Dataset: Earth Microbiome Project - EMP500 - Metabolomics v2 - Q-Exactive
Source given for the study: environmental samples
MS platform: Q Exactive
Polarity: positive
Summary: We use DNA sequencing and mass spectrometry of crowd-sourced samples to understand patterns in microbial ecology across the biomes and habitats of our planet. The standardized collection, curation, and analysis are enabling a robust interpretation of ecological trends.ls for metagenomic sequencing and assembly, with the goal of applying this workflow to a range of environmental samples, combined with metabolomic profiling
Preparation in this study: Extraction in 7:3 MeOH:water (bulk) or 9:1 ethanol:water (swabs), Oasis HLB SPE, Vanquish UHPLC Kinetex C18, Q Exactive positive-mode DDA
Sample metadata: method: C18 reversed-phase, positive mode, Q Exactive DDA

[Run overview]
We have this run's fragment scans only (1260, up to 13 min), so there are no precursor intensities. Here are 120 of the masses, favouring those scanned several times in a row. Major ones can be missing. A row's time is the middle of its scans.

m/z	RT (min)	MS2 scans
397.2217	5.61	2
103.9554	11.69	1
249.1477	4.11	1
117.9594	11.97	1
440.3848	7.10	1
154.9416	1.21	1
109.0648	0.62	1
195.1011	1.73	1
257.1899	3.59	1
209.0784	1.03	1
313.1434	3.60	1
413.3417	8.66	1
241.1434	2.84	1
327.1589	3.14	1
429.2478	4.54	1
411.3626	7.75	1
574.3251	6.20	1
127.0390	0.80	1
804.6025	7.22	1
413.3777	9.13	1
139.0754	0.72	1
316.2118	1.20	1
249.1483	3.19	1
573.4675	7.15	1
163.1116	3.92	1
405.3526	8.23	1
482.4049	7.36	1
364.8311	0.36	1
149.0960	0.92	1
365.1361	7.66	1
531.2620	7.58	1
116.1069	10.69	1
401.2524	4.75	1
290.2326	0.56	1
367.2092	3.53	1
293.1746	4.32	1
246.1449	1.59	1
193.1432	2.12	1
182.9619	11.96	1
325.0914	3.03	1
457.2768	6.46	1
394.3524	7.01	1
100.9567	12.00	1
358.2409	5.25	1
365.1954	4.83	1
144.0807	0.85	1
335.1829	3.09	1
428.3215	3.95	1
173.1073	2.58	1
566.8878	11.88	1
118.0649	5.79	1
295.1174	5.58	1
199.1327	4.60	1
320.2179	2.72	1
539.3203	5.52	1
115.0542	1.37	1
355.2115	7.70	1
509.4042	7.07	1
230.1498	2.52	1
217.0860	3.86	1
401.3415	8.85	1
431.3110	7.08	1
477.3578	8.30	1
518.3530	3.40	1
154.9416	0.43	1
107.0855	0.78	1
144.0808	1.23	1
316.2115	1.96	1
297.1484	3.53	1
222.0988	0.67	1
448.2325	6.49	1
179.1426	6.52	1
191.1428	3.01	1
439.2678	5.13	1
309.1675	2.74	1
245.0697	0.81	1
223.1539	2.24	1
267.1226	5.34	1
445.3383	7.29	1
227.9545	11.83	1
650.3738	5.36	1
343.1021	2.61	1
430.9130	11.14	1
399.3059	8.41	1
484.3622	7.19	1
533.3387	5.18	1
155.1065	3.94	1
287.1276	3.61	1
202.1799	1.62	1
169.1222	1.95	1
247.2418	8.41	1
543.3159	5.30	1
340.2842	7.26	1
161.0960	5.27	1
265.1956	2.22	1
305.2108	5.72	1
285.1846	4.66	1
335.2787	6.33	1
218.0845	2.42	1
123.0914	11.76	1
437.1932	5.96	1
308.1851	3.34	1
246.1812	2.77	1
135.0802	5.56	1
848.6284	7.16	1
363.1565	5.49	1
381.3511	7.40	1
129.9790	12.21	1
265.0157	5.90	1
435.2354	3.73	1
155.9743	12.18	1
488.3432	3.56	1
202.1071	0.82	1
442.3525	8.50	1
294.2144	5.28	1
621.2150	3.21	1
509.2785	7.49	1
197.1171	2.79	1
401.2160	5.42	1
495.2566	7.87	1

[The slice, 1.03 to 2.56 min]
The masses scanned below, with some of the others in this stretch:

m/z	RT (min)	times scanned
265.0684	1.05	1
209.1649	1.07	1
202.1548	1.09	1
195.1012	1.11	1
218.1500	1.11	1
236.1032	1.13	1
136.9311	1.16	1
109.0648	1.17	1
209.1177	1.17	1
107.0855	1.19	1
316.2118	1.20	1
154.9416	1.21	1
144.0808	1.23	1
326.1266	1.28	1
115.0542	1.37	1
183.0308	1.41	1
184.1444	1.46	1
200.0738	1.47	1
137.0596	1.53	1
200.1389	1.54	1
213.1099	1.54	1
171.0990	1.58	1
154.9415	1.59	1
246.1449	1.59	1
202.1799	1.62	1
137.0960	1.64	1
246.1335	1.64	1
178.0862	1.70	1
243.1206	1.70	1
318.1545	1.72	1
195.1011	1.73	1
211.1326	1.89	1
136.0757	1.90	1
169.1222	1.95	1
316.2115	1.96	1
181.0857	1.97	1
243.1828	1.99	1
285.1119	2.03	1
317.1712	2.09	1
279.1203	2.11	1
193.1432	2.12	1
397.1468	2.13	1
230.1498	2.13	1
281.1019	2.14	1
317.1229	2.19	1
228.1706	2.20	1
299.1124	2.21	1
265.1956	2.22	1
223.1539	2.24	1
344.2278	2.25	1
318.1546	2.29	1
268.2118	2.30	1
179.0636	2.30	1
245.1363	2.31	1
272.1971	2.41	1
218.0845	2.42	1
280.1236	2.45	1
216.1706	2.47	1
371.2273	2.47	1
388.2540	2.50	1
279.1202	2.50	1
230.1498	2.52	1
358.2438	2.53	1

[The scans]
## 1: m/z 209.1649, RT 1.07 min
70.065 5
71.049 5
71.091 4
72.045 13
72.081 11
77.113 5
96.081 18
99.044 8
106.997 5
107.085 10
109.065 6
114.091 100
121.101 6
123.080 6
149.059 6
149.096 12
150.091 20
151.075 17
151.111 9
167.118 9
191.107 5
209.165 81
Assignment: Best ion formula, uncertain: C12H21N2O+.
Peak formulas, by exact mass:
209.165 C12H21N2O+ (precursor)
167.118 C9H15N2O+
151.111 C10H15O+
150.091 C9H12NO+
149.096 C10H13O+
123.080 C8H11O+
121.101 C9H13+
114.091 C6H12NO+
109.065 C7H9O+
107.085 C8H11+
96.081 C6H10N+
72.081 C4H10N+
72.045 C3H6NO+
71.049 C4H7O+
70.065 C4H8N+

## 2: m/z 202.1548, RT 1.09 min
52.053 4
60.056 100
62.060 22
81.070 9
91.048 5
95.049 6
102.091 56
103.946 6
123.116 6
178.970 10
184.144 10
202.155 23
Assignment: Likely formula C9H19N3O2 ([M+H]+, ion C9H20N3O2+).
Peak formulas, by exact mass:
202.155 C9H20N3O2+ (precursor)
184.144 C9H18N3O+
102.091 C5H12NO+
95.049 C6H7O+
81.070 C6H9+

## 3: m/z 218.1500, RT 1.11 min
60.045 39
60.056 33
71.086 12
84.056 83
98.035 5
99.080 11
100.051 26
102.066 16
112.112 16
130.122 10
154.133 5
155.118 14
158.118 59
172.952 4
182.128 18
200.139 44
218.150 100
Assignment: Ion formula C9H20N3O3+; adduct and structure open.
Peak formulas, by exact mass:
218.150 C9H20N3O3+ (precursor)
200.139 C9H18N3O2+
182.128 C9H16N3O+
158.118 C8H16NO2+
155.118 C8H15N2O+
154.133 C8H16N3+
130.122 C7H16NO+
112.112 C7H14N+
102.066 C3H8N3O+
100.051 C3H6N3O+
99.080 C6H11O+
98.035 C3H4N3O+
84.056 C3H6N3+
71.086 C5H11+
60.045 C2H6NO+

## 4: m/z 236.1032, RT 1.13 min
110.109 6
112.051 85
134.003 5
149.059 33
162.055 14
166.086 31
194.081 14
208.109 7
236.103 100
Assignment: Likely formula C11H13N3O3 ([M+H]+, ion C11H14N3O3+).
Peak formulas, by exact mass:
236.103 C11H14N3O3+ (precursor)
194.081 C10H12NO3+
166.086 C9H12NO2+
162.055 C9H8NO2+
149.059 C9H9O2+
112.051 C4H6N3O+

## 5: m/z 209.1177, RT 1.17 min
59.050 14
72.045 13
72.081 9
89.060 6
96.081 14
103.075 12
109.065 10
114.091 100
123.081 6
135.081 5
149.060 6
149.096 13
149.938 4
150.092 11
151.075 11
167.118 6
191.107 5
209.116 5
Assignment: Best ion formula, uncertain: C12H17O3+. This scan alone may not settle the call.

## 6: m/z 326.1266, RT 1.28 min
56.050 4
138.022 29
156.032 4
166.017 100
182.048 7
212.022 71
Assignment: Level 4: C12H24NO7S+.
Peak formulas, by exact mass:
212.022 C5H10NO6S+
182.048 C5H12NO4S+
166.017 C4H8NO4S+
156.032 C3H10NO4S+
138.022 C3H8NO3S+
56.050 C3H6N+

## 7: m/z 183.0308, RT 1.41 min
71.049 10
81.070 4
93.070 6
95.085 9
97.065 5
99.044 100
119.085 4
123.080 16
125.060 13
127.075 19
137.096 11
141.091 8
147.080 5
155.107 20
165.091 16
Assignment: Small ions: 71.049 C4H7O+. Formula: undetermined. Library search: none.

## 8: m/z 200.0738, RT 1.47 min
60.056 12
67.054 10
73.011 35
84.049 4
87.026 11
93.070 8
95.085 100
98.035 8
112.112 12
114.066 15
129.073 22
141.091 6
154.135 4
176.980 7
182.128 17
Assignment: Best ion formula, uncertain: C9H14NO2S+.
Peak formulas, by exact mass:
141.091 C8H13O2+
129.073 C7H13S+
112.112 C7H14N+
95.085 C7H11+
93.070 C7H9+
87.026 C4H7S+
73.011 C3H5S+
67.054 C5H7+

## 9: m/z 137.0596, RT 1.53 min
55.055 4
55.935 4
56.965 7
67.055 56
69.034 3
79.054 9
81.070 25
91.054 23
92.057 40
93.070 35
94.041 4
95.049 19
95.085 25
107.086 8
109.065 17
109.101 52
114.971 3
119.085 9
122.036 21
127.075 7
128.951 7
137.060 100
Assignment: Likely formula C8H8O2 ([M+H]+, ion C8H9O2+).
Ranked candidates for C8H8O2 [M+H]+:
Phenylacetic acid, O=C(O)Cc1ccccc1, p=0.07
4-Hydroxyphenylacetaldehyde, O=CCc1ccc(O)cc1, p=0.04
other, p=0.89
Peak formulas, by exact mass:
137.060 C8H9O2+ (precursor)
122.036 C7H6O2+•
109.065 C7H9O+
95.049 C6H7O+
93.070 C7H9+
91.054 C7H7+
81.070 C6H9+
79.054 C6H7+
69.034 C4H5O+
67.055 C5H7+
55.055 C4H7+

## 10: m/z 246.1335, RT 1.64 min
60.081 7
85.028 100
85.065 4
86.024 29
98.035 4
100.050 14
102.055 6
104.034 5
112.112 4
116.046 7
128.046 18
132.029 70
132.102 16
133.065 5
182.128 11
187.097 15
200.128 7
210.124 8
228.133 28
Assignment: Lipid: CAR 4:1;O (C11H19NO5, [M+H]+).
Peak formulas, by exact mass:
200.128 C10H18NO3+
187.097 C9H15O4+
133.065 C9H9O+
132.102 C6H14NO2+
132.029 C4H6NO4+
112.112 C7H14N+
104.034 C3H6NO3+
102.055 C4H8NO2+
86.024 C3H4NO2+
85.065 C5H9O+
85.028 C4H5O2+
60.081 C3H10N+

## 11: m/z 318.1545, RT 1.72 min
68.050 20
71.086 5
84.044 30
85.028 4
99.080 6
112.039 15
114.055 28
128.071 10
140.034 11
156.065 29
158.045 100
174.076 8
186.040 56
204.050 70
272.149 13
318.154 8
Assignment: Likely formula C14H23NO7 ([M+H]+, ion C14H24NO7+).
Peak formulas, by exact mass:
318.154 C14H24NO7+ (precursor)
272.149 C13H22NO5+
204.050 C7H10NO6+
186.040 C7H8NO5+
174.076 C7H12NO4+
158.045 C6H8NO4+
156.065 C7H10NO3+
140.034 C6H6NO3+
128.071 C6H10NO2+
114.055 C5H8NO2+
112.039 C5H6NO2+
99.080 C6H11O+
85.028 C4H5O2+
84.044 C4H6NO+
71.086 C5H11+
68.050 C4H6N+

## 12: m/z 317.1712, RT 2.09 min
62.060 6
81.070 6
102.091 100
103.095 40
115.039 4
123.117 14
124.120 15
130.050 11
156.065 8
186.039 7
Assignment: Small ions: 156.065 C7H10NO3+, 130.050 C5H8NO3+, 123.117 C9H15+, 102.091 C5H12NO+, 81.070 C6H9+, 62.060 C2H8NO+. Formula: undetermined. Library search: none.

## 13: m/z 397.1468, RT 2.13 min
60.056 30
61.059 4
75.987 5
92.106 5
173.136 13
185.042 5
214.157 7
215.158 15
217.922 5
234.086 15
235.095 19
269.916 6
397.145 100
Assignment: Likely formula C17H26O9 ([M+Na]+, ion C17H26NaO9+).
Ranked candidates for C17H26O9 [M+Na]+:
Dihydrosyringin, COc1cc(CCCO)cc(OC)c1OC1OC(CO)C(O)C(O)C1O, p=0.10
other, p=0.90
Peak formulas, by exact mass:
397.145 C17H26NaO9+ (precursor)
235.095 C11H16NaO4+
234.086 C11H15NaO4+•
185.042 C6H10NaO5+

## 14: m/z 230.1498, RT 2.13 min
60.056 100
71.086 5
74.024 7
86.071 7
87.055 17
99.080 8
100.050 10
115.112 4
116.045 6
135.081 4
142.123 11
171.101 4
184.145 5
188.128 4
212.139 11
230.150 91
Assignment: Likely formula C10H19N3O3 ([M+H]+, ion C10H20N3O3+).
Ranked candidates for C10H19N3O3 [M+H]+:
CCCCCC(=O)CC(N=C(N)N)C(=O)O (in silico), p=0.16
other, p=0.84
Peak formulas, by exact mass:
230.150 C10H20N3O3+ (precursor)
212.139 C10H18N3O2+
188.128 C9H18NO3+
184.145 C9H18N3O+
171.101 C9H15O3+
142.123 C8H16NO+
135.081 C9H11O+
116.045 C3H6N3O2+
115.112 C7H15O+
100.050 C3H6N3O+
99.080 C6H11O+
87.055 C3H7N2O+
86.071 C3H8N3+
74.024 C2H4NO2+
71.086 C5H11+

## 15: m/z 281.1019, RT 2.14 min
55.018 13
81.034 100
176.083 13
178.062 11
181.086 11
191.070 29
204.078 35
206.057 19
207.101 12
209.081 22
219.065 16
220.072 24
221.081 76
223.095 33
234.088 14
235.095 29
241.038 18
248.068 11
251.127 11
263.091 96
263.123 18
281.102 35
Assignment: Ion formula C14H17O6+; adduct and structure open.
Peak formulas, by exact mass:
281.102 C14H17O6+ (precursor)
263.091 C14H15O5+
248.068 C13H12O5+•
234.088 C13H14O4+•
221.081 C12H13O4+
220.072 C12H12O4+•
219.065 C12H11O4+
209.081 C11H13O4+
207.101 C12H15O3+
206.057 C11H10O4+•
204.078 C12H12O3+•
191.070 C11H11O3+
181.086 C10H13O3+
178.062 C10H10O3+•
176.083 C11H12O2+•
81.034 C5H5O+
55.018 C3H3O+

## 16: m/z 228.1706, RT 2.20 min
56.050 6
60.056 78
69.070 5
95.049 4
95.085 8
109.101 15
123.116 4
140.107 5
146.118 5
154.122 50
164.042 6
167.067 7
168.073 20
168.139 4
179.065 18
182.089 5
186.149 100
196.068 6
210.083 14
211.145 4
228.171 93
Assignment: Best ion formula, uncertain: C11H22N3O2+.
Peak formulas, by exact mass:
228.171 C11H22N3O2+ (precursor)
211.145 C11H19N2O2+
186.149 C10H20NO2+
168.139 C10H18NO+
154.122 C9H16NO+
146.118 C7H16NO2+
140.107 C8H14NO+
123.116 C9H15+
109.101 C8H13+
95.085 C7H11+
95.049 C6H7O+
69.070 C5H9+
56.050 C3H6N+

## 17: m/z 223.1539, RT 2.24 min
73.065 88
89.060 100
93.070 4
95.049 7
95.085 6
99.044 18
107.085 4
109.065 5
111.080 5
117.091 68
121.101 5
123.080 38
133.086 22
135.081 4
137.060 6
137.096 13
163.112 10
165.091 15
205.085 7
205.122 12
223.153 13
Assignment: Likely 3,6,9,12-Tetraoxatetradecan-1-ol, CCOCCOCCOCCOCCO (C10H22O5, [M+H]+). Class: Organooxygen compounds.
Ranked candidates for C10H22O5 [M+H]+:
3,6,9,12-Tetraoxatetradecan-1-ol, CCOCCOCCOCCOCCO, p=0.72
other, p=0.28
Peak formulas, by exact mass:
223.153 C10H23O5+ (precursor)
137.096 C9H13O+
135.081 C9H11O+
133.086 C6H13O3+
123.080 C8H11O+
121.101 C9H13+
117.091 C6H13O2+ (*CCOCCOCC)
111.080 C7H11O+
109.065 C7H9O+
107.085 C8H11+
99.044 C5H7O2+
95.085 C7H11+
95.049 C6H7O+
93.070 C7H9+
89.060 C4H9O2+
73.065 C4H9O+ (*CCOCC)

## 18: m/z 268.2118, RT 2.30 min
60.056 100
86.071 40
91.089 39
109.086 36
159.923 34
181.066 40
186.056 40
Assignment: Ion formula C12H30NO5+; adduct and structure open. This scan alone may not settle the call.

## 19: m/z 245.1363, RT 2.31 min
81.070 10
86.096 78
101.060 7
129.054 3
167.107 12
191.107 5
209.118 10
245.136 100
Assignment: Comes out with scan 17, and the two masses fit one molecule, C10H22O5, as [M+H]+ there and [M+Na]+ here. From this scan alone: Small ions: 86.096 C5H12N+, 81.070 C6H9+. Formula: undetermined. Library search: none.

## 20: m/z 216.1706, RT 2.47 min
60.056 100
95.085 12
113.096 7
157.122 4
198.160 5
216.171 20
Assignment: Best ion formula, uncertain: C10H22N3O2+.
Peak formulas, by exact mass:
216.171 C10H22N3O2+ (precursor)
198.160 C10H20N3O+
157.122 C9H17O2+
113.096 C7H13O+
95.085 C7H11+

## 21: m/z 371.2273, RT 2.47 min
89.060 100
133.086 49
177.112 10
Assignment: Ion formula C16H35O9+; adduct and structure open. Class: Organooxygen compounds.
Peak formulas, by exact mass:
177.112 C8H17O4+
133.086 C6H13O3+
89.060 C4H9O2+

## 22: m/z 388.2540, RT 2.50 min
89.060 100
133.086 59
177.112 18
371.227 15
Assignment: C16H34O9, seen as [M+NH4]+; assigned to Octaethylene glycol, OCCOCCOCCOCCOCCOCCOCCOCCO.
Ranked candidates for C16H34O9 [M+NH4]+:
Octaethylene glycol, OCCOCCOCCOCCOCCOCCOCCOCCO, p=0.90
other, p=0.10
Peak formulas, by exact mass:
371.227 C16H35O9+
177.112 C8H17O4+ (*CCOCCOCCOCCO)
133.086 C6H13O3+ (*CCOCCOCCO)
89.060 C4H9O2+ (*CCOCCO)

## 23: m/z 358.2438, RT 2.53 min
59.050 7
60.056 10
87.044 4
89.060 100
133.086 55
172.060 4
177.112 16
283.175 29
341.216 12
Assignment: Likely formula C15H32O8 ([M+NH4]+, ion C15H36NO8+). Class: Organooxygen compounds.
Peak formulas, by exact mass:
341.216 C15H33O8+
283.175 C12H27O7+
177.112 C8H17O4+
172.060 C7H10NO4+
133.086 C6H13O3+
89.060 C4H9O2+
87.044 C4H7O2+
59.050 C3H7O+

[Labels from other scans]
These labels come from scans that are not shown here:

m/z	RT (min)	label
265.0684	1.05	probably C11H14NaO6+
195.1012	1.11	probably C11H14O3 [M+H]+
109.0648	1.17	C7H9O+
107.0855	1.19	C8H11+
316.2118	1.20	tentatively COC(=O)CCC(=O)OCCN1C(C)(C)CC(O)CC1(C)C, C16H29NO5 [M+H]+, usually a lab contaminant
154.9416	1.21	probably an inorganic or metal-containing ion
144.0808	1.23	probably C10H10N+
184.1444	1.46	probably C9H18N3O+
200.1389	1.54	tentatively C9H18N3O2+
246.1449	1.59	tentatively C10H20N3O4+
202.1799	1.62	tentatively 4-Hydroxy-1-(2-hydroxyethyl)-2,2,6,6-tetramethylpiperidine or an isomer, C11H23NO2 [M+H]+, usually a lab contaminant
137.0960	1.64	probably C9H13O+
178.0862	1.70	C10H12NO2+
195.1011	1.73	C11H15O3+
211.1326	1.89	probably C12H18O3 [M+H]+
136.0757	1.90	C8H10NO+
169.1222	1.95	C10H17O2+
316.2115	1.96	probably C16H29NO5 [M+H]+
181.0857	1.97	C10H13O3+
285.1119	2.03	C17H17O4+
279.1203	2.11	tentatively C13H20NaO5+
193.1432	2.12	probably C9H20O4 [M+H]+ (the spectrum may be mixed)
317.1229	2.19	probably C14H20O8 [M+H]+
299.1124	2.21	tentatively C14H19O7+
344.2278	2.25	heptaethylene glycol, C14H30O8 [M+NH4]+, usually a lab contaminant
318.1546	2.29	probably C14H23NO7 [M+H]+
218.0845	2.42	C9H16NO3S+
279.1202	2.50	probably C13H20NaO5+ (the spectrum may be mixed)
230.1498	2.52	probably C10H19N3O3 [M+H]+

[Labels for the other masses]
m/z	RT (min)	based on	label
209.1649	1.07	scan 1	tentatively C12H21N2O+
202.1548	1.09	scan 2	probably C9H19N3O2 [M+H]+
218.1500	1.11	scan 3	C9H20N3O3+
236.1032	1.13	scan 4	probably C11H13N3O3 [M+H]+
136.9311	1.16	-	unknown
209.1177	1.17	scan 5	tentatively C12H17O3+
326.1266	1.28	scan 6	C12H24NO7S+
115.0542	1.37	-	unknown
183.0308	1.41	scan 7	unknown
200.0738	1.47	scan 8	tentatively C9H14NO2S+
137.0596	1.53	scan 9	probably C8H8O2 [M+H]+
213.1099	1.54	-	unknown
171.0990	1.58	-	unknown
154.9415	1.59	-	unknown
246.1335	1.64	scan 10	CAR 4:1;O, C11H19NO5 [M+H]+
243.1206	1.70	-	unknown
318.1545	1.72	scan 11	probably C14H23NO7 [M+H]+
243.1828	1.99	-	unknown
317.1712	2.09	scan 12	unknown
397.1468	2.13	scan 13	probably C17H26O9 [M+Na]+
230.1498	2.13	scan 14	probably C10H19N3O3 [M+H]+
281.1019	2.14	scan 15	C14H17O6+
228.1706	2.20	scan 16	tentatively C11H22N3O2+
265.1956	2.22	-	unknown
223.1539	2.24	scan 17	likely 3,6,9,12-Tetraoxatetradecan-1-ol, C10H22O5 [M+H]+, usually a lab contaminant
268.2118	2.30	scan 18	probably C12H30NO5+
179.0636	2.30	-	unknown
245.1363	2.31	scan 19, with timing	probably [M+Na]+ of the molecule that gives 223.1539 (likely 3,6,9,12-Tetraoxatetradecan-1-ol), usually a lab contaminant
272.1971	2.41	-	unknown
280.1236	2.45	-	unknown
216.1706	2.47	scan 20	tentatively C10H22N3O2+
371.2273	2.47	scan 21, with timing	probably [M+H]+ of the molecule that gives 388.2540 (Octaethylene glycol), usually a lab contaminant
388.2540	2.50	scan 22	Octaethylene glycol, C16H34O9 [M+NH4]+, usually a lab contaminant
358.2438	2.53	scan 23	probably C15H32O8 [M+NH4]+

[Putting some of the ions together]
- At 2.24 min, 2 masses probably come from one molecule, likely 3,6,9,12-Tetraoxatetradecan-1-ol (C10H22O5), usually a lab contaminant: 223.1539 [M+H]+ and 245.1363 [M+Na]+.
- At 2.50 min, 2 masses probably come from one molecule, Octaethylene glycol (C16H34O9), usually a lab contaminant: 388.2540 [M+NH4]+ and 371.2273 [M+H]+.